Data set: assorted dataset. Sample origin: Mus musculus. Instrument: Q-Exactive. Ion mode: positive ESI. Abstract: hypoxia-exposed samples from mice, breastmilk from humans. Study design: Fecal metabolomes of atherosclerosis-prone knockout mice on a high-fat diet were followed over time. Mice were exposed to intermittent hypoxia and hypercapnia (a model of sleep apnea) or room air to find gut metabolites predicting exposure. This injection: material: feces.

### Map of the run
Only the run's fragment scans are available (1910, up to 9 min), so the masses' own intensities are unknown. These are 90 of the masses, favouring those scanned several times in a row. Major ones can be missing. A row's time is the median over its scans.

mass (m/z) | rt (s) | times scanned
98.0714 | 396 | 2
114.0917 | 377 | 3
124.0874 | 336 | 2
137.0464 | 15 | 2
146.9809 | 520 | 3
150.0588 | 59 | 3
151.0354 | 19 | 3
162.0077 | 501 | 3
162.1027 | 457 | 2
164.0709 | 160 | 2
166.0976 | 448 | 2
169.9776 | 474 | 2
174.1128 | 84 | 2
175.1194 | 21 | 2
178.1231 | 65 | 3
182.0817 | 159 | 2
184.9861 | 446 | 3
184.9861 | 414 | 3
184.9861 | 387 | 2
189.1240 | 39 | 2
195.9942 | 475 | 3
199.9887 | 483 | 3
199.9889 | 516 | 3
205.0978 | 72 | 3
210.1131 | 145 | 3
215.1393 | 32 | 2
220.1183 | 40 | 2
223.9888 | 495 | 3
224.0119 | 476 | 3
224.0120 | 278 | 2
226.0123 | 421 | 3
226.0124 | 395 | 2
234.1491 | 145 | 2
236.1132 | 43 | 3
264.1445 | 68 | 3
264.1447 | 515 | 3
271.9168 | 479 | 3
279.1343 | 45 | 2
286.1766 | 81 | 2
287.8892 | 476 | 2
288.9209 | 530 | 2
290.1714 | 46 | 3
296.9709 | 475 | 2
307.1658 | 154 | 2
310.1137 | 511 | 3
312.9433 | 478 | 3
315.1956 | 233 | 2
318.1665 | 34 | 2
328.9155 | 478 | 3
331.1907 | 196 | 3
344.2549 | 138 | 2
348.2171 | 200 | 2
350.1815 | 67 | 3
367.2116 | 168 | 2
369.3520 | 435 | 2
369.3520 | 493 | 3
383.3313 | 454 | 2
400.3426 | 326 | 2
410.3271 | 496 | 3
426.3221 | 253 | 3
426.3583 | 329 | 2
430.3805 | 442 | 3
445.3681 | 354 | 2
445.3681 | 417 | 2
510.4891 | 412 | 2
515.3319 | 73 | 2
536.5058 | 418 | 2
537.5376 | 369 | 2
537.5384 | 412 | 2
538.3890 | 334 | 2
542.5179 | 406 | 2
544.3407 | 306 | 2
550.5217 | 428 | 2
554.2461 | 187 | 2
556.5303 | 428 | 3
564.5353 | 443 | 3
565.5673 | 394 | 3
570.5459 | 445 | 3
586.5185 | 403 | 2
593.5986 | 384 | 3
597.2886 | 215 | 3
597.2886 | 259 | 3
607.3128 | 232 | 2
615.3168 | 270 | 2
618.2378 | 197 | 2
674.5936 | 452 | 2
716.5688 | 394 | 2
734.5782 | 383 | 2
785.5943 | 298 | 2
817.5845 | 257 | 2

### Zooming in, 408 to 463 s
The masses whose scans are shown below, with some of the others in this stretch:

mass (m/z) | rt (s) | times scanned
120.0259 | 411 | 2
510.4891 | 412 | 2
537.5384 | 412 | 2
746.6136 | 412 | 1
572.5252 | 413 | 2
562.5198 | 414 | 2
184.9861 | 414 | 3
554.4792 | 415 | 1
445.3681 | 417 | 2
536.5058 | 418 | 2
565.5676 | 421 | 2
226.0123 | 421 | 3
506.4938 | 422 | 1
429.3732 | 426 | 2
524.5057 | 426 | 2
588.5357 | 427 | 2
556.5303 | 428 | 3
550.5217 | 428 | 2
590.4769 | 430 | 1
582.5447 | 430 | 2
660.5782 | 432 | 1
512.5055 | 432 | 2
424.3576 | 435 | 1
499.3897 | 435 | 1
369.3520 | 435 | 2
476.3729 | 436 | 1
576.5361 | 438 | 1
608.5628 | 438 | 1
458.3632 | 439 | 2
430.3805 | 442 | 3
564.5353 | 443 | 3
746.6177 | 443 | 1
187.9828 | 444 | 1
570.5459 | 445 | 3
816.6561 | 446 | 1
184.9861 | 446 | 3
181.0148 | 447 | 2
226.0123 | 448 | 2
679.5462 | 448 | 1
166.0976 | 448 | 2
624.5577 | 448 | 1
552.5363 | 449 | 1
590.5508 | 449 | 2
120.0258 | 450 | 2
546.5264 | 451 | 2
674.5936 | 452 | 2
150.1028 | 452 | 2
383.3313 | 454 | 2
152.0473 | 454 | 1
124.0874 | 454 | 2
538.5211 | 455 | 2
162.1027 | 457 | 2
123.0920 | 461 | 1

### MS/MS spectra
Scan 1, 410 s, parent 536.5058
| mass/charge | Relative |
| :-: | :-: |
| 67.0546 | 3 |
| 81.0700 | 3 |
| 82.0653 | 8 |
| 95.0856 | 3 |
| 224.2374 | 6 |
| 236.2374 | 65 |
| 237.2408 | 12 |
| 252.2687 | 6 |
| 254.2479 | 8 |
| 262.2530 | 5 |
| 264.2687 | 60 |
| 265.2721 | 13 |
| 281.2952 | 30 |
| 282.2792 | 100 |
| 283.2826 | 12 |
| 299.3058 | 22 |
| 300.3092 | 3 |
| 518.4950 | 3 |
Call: Level 3: Cer 34:2;O2 | C34H65NO3 | [M+H]+. Sum composition; the individual chains are not resolved.
Annotated peaks: m/z 82.0653 C5H8N+ | m/z 224.2374 C15H30N+ | m/z 236.2374 C16H30N+ | m/z 252.2687 C17H34N+ | m/z 254.2479 C16H32NO+ | m/z 262.2530 C18H32N+ | m/z 264.2687 C18H34N+ | m/z 282.2792 C18H36NO+

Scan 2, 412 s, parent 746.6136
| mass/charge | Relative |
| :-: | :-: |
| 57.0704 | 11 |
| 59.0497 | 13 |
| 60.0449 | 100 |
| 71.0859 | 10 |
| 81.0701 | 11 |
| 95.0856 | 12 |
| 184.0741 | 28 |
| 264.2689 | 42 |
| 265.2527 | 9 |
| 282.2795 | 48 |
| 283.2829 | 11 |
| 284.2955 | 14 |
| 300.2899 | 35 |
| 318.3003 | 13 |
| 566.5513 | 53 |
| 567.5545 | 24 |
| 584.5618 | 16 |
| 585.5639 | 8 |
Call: C42H84NO9+; most likely C42H83NO9 as [M+H]+. No structure assigned. (p = 0.93).
Annotated peaks: m/z 57.0704 C4H9+ | m/z 59.0497 C3H7O+ | m/z 60.0449 C2H6NO+ | m/z 71.0859 C5H11+ | m/z 81.0701 C6H9+ | m/z 95.0856 C7H11+ | m/z 264.2689 C18H34N+ | m/z 265.2527 C18H33O+ | m/z 282.2795 C18H36NO+ | m/z 284.2955 C18H38NO+ | m/z 300.2899 C18H38NO2+ | m/z 318.3003 C18H40NO3+ | m/z 566.5513 C36H72NO3+ | m/z 584.5618 C36H74NO4+

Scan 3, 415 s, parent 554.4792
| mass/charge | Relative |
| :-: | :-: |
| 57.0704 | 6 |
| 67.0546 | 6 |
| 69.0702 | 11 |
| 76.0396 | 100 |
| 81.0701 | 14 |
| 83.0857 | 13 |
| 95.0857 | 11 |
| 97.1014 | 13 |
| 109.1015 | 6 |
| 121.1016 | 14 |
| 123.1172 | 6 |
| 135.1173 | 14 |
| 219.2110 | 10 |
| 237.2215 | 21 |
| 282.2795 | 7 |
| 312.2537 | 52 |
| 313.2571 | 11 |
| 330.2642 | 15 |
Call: Ion formula C33H64NO5+; adduct and structure open. (p = 1.00). Class: Carboxylic acids and derivatives.
Annotated peaks: m/z 57.0704 C4H9+ | m/z 67.0546 C5H7+ | m/z 69.0702 C5H9+ | m/z 76.0396 C2H6NO2+ | m/z 81.0701 C6H9+ | m/z 83.0857 C6H11+ | m/z 95.0857 C7H11+ | m/z 97.1014 C7H13+ | m/z 109.1015 C8H13+ | m/z 121.1016 C9H13+ | m/z 123.1172 C9H15+ | m/z 135.1173 C10H15+ | m/z 219.2110 C16H27+ | m/z 237.2215 C16H29O+ | m/z 282.2795 C18H36NO+ | m/z 312.2537 C18H34NO3+ | m/z 330.2642 C18H36NO4+

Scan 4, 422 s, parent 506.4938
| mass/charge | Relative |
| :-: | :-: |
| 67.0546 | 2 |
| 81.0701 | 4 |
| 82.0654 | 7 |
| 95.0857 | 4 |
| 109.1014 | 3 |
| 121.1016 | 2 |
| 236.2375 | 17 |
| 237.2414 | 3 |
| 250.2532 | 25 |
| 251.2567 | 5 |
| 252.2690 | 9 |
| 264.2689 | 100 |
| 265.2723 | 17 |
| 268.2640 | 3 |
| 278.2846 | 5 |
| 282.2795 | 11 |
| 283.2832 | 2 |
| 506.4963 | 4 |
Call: [M+H-H2O]+ of Cer 18:1;O2/15:0, C33H65NO3 (rule-based lipid annotation).
Annotated peaks: m/z 82.0654 C5H8N+ | m/z 236.2375 C16H30N+ | m/z 250.2532 C17H32N+ | m/z 252.2690 C17H34N+ | m/z 264.2689 C18H34N+ | m/z 278.2846 C19H36N+ | m/z 282.2795 C18H36NO+ | m/z 506.4963 C33H64NO2+ (precursor)

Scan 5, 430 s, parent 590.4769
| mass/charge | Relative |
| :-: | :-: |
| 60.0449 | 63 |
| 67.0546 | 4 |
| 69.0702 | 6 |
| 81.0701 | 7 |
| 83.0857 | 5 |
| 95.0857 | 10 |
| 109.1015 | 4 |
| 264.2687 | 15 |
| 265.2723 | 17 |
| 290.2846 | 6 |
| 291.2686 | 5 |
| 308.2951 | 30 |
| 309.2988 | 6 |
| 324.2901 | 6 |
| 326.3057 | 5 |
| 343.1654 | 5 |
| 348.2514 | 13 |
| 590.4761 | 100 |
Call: C34H65NNaO5+; most likely C34H65NO5 as [M+Na]+. No structure assigned. (p = 0.92). Class: Carboxylic acids and derivatives. This ion alone may not settle the call.
Annotated peaks: m/z 60.0449 C2H6NO+ | m/z 67.0546 C5H7+ | m/z 69.0702 C5H9+ | m/z 81.0701 C6H9+ | m/z 83.0857 C6H11+ | m/z 95.0857 C7H11+ | m/z 109.1015 C8H13+ | m/z 264.2687 C18H34N+ | m/z 290.2846 C20H36N+ | m/z 291.2686 C20H35O+ | m/z 308.2951 C20H38NO+ | m/z 324.2901 C20H38NO2+ | m/z 326.3057 C20H40NO2+ | m/z 348.2514 C19H35NNaO3+ | m/z 590.4761 C34H65NNaO5+ (precursor)

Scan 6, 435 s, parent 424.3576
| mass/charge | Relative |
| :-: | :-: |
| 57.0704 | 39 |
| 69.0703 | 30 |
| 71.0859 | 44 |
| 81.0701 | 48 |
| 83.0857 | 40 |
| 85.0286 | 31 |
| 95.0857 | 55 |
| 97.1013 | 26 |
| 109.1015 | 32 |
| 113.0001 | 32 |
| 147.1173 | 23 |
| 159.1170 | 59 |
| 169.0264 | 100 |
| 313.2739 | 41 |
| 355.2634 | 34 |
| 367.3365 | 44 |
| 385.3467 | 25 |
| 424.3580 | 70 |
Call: By mass alone: 159.1170 C12H15+, 147.1173 C11H15+, 109.1015 C8H13+, 97.1013 C7H13+, 95.0857 C7H11+, 85.0286 C4H5O2+, 83.0857 C6H11+, 81.0701 C6H9+, 71.0859 C5H11+, 69.0703 C5H9+, 57.0704 C4H9+.

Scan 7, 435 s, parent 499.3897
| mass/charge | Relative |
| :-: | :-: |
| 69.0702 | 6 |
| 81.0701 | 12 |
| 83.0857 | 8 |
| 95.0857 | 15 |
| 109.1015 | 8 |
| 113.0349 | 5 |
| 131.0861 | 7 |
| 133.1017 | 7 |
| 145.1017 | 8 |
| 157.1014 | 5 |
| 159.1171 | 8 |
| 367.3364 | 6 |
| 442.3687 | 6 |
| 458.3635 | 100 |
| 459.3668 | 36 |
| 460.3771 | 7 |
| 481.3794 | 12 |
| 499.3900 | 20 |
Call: Ion formula C31H51N2O3+; adduct and structure open. This ion alone may not settle the call. (p = 0.91).
Annotated peaks: m/z 69.0702 C5H9+ | m/z 81.0701 C6H9+ | m/z 83.0857 C6H11+ | m/z 95.0857 C7H11+ | m/z 109.1015 C8H13+ | m/z 113.0349 C4H5N2O2+ | m/z 131.0861 C10H11+ | m/z 133.1017 C10H13+ | m/z 145.1017 C11H13+ | m/z 157.1014 C12H13+ | m/z 159.1171 C12H15+ | m/z 367.3364 C27H43+ | m/z 442.3687 C29H48NO2+ | m/z 458.3635 C29H48NO3+ | m/z 481.3794 C31H49N2O2+ | m/z 499.3900 C31H51N2O3+ (precursor)

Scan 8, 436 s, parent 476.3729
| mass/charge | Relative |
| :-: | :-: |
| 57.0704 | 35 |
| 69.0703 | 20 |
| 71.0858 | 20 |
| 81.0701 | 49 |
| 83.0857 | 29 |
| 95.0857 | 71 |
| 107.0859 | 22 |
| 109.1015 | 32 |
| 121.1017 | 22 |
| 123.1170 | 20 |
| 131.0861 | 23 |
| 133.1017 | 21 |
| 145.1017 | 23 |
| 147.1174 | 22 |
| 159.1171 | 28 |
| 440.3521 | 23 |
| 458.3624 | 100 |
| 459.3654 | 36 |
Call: Ion formula probably C29H50NO4+. (p = 0.80).
Annotated peaks: m/z 57.0704 C4H9+ | m/z 69.0703 C5H9+ | m/z 71.0858 C5H11+ | m/z 81.0701 C6H9+ | m/z 83.0857 C6H11+ | m/z 95.0857 C7H11+ | m/z 107.0859 C8H11+ | m/z 109.1015 C8H13+ | m/z 121.1017 C9H13+ | m/z 123.1170 C9H15+ | m/z 131.0861 C10H11+ | m/z 133.1017 C10H13+ | m/z 145.1017 C11H13+ | m/z 147.1174 C11H15+ | m/z 159.1171 C12H15+ | m/z 440.3521 C29H46NO2+ | m/z 458.3624 C29H48NO3+

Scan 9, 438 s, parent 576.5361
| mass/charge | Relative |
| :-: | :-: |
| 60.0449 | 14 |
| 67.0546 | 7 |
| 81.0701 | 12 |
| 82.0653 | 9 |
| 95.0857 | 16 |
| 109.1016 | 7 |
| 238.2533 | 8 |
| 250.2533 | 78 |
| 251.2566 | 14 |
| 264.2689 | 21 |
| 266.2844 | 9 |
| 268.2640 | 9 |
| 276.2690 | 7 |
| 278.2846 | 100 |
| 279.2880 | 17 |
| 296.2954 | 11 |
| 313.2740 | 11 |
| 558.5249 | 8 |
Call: C37H70NO3+; most likely C37H69NO3 as [M+H]+. No structure assigned. (p = 0.86).
Annotated peaks: m/z 60.0449 C2H6NO+ | m/z 67.0546 C5H7+ | m/z 81.0701 C6H9+ | m/z 82.0653 C5H8N+ | m/z 95.0857 C7H11+ | m/z 109.1016 C8H13+ | m/z 238.2533 C16H32N+ | m/z 250.2533 C17H32N+ | m/z 264.2689 C18H34N+ | m/z 266.2844 C18H36N+ | m/z 268.2640 C17H34NO+ | m/z 276.2690 C19H34N+ | m/z 278.2846 C19H36N+ | m/z 296.2954 C19H38NO+ | m/z 313.2740 C19H37O3+ | m/z 558.5249 C37H68NO2+

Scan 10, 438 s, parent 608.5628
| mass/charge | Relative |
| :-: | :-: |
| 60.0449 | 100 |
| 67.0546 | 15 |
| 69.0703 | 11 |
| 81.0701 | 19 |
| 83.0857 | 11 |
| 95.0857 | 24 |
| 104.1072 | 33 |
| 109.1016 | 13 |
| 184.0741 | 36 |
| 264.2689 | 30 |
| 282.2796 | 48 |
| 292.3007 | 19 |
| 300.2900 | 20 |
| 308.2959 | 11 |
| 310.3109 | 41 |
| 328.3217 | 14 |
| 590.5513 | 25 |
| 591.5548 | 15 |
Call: C38H74NO4+ fits the precursor's mass; [M+H]+ of C38H73NO4. Structure not assigned.
Annotated peaks: m/z 60.0449 C2H6NO+ | m/z 67.0546 C5H7+ | m/z 69.0703 C5H9+ | m/z 81.0701 C6H9+ | m/z 83.0857 C6H11+ | m/z 95.0857 C7H11+ | m/z 104.1072 C5H14NO+ | m/z 109.1016 C8H13+ | m/z 264.2689 C18H34N+ | m/z 282.2796 C18H36NO+ | m/z 292.3007 C20H38N+ | m/z 300.2900 C18H38NO2+ | m/z 308.2959 C20H38NO+ | m/z 310.3109 C20H40NO+ | m/z 328.3217 C20H42NO2+ | m/z 590.5513 C38H72NO3+

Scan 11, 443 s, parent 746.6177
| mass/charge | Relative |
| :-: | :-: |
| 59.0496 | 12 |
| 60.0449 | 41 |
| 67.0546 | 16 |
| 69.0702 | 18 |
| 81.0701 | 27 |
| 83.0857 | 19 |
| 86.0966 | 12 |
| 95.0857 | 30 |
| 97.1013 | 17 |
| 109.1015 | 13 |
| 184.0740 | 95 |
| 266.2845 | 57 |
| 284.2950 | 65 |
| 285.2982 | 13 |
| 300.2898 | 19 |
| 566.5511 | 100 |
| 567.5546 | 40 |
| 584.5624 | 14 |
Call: By mass alone: 109.1015 C8H13+, 97.1013 C7H13+, 95.0857 C7H11+, 86.0966 C5H12N+, 83.0857 C6H11+, 81.0701 C6H9+, 69.0702 C5H9+, 67.0546 C5H7+, 60.0449 C2H6NO+, 59.0496 C3H7O+. Tentative formulas, best first: C41H85N3O6P+, score 0.25.

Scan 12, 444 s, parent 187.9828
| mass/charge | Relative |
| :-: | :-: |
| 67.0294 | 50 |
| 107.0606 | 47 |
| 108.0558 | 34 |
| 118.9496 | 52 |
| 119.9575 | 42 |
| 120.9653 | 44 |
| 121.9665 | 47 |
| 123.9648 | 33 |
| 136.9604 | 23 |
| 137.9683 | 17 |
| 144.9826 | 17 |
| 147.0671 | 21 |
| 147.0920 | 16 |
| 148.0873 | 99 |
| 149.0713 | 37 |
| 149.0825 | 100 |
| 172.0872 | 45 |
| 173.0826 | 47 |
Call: Not annotated.

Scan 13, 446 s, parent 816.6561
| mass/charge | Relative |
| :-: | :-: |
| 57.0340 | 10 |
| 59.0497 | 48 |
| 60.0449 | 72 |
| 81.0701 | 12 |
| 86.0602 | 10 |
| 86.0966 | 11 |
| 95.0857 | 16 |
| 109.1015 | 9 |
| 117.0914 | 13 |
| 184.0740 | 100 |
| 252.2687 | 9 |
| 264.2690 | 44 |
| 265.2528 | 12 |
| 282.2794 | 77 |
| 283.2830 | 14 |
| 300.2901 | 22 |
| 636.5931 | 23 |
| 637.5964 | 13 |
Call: Mass differences fit C6H12O6 to 636.5931. By mass alone: 117.0914 C6H13O2+, 109.1015 C8H13+, 95.0857 C7H11+, 86.0966 C5H12N+, 86.0602 C4H8NO+, 81.0701 C6H9+, 60.0449 C2H6NO+, 59.0497 C3H7O+, 57.0340 C3H5O+.

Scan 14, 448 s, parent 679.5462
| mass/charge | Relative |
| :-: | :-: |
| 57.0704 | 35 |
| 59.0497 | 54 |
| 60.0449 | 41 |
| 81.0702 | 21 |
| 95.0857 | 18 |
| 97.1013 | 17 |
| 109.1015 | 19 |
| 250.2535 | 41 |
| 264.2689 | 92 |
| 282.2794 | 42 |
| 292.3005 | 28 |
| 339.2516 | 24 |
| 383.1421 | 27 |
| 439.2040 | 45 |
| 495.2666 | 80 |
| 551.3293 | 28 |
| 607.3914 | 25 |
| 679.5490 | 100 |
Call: Ion formula probably C39H76NaO7+. This ion alone may not settle the call. Some main peaks are unassigned, so the spectrum may be mixed.

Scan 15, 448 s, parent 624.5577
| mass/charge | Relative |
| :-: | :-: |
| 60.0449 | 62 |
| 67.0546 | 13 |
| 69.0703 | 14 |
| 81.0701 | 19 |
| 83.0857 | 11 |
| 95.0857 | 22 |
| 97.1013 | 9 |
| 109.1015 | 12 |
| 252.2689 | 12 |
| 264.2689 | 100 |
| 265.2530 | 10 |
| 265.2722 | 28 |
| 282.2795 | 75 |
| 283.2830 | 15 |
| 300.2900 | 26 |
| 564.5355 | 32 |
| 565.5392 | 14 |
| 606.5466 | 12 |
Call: C38H74NO5+; most likely C38H73NO5 as [M+H]+. No structure assigned. (p = 0.92).
Annotated peaks: m/z 60.0449 C2H6NO+ | m/z 67.0546 C5H7+ | m/z 69.0703 C5H9+ | m/z 81.0701 C6H9+ | m/z 83.0857 C6H11+ | m/z 95.0857 C7H11+ | m/z 97.1013 C7H13+ | m/z 109.1015 C8H13+ | m/z 252.2689 C17H34N+ | m/z 264.2689 C18H34N+ | m/z 265.2530 C18H33O+ | m/z 282.2795 C18H36NO+ | m/z 300.2900 C18H38NO2+ | m/z 564.5355 C36H70NO3+ | m/z 606.5466 C38H72NO4+

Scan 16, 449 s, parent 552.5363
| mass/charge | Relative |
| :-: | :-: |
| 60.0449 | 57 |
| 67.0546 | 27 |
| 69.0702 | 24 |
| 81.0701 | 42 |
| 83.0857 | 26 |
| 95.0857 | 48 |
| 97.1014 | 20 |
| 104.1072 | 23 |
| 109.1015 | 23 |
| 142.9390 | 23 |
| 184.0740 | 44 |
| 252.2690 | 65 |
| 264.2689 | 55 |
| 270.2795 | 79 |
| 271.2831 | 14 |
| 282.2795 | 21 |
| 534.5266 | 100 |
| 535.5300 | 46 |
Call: Level 3: Cer 18:1;O2/17:0 | C35H69NO3 | [M+H]+.
Annotated peaks: m/z 60.0449 C2H6NO+ | m/z 67.0546 C5H7+ | m/z 69.0702 C5H9+ | m/z 81.0701 C6H9+ | m/z 83.0857 C6H11+ | m/z 95.0857 C7H11+ | m/z 97.1014 C7H13+ | m/z 109.1015 C8H13+ | m/z 252.2690 C17H34N+ | m/z 264.2689 C18H34N+ | m/z 270.2795 C17H36NO+ | m/z 282.2795 C18H36NO+ | m/z 534.5266 C35H68NO2+

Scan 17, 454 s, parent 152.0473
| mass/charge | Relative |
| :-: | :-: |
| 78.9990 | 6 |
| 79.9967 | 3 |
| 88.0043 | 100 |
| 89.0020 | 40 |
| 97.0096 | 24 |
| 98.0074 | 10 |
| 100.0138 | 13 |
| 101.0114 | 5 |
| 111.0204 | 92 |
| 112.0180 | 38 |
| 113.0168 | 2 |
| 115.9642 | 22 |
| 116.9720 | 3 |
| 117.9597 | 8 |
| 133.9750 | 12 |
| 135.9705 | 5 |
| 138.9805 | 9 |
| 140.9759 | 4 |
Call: Ion formula probably C6H11KNO+. This ion alone may not settle the call. Some main peaks are unassigned, so the spectrum may be mixed.

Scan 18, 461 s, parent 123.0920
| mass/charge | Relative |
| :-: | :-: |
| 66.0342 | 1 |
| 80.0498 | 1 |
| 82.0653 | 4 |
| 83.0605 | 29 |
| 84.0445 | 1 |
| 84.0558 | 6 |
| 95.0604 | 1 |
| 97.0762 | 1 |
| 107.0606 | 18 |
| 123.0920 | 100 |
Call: C7H11N2+; most likely C7H10N2 as [M+H]+. No structure assigned. (p = 0.96).
Annotated peaks: m/z 82.0653 C5H8N+ | m/z 83.0605 C4H7N2+ | m/z 95.0604 C5H7N2+ | m/z 107.0606 C6H7N2+ | m/z 123.0920 C7H11N2+ (precursor)

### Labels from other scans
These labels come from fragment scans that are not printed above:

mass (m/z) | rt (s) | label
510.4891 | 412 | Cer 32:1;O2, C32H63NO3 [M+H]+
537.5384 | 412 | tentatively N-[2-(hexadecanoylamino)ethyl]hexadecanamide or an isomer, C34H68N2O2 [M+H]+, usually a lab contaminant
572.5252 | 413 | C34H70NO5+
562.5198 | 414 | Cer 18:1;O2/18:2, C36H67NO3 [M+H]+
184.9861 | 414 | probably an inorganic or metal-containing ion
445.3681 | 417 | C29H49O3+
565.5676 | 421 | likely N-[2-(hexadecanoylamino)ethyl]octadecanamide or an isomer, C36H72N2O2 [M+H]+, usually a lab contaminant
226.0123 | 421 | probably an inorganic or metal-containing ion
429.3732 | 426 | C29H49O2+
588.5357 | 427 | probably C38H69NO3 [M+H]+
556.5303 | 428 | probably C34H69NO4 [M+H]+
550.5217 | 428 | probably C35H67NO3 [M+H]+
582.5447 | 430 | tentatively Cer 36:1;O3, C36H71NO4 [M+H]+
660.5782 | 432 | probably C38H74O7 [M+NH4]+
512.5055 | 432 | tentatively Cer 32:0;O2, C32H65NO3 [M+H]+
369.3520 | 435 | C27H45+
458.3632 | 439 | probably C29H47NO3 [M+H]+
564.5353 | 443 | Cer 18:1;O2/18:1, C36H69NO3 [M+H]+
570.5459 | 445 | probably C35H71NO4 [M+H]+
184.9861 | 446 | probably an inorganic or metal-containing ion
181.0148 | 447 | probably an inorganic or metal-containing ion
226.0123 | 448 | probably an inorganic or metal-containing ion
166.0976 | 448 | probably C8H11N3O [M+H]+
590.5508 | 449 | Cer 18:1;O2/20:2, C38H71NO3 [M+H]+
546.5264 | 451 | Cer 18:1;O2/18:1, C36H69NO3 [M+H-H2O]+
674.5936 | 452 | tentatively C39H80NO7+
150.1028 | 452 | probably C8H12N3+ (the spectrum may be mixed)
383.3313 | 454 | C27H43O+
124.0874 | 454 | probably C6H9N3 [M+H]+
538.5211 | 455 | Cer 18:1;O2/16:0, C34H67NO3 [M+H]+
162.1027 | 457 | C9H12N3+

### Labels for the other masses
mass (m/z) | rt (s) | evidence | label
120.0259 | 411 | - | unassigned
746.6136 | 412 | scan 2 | probably C42H83NO9 [M+H]+
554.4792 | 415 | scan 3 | C33H64NO5+
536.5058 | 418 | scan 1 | Cer 34:2;O2, C34H65NO3 [M+H]+
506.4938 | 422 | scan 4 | Cer 18:1;O2/15:0, C33H65NO3 [M+H-H2O]+
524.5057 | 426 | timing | probably [M+H]+ of the molecule that gives 506.4938 (Cer 18:1;O2/15:0)
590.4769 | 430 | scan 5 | probably C34H65NO5 [M+Na]+
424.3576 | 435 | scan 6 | unassigned
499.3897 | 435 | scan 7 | probably C31H51N2O3+
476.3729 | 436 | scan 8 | tentatively C29H50NO4+
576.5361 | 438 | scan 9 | probably C37H69NO3 [M+H]+
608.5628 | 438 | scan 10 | probably C38H73NO4 [M+H]+
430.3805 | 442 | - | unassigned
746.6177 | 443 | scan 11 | unassigned
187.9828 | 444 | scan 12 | unassigned
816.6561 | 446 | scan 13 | unassigned
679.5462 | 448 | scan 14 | tentatively C39H76NaO7+ (the spectrum may be mixed)
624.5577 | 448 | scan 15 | probably C38H73NO5 [M+H]+
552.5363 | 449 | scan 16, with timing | Cer 18:1;O2/17:0, C35H69NO3 [M+H]+, though it may just be [M+H-H2O]+ of the molecule that gives 570.5459 (C35H71NO4)
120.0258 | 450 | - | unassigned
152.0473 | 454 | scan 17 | tentatively C6H11KNO+ (the spectrum may be mixed)
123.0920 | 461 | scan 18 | probably C7H10N2 [M+H]+

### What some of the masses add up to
- At 422 s, 2 masses probably come from one molecule, Cer 18:1;O2/15:0 (C33H65NO3): 506.4938 [M+H-H2O]+ and 524.5057 [M+H]+.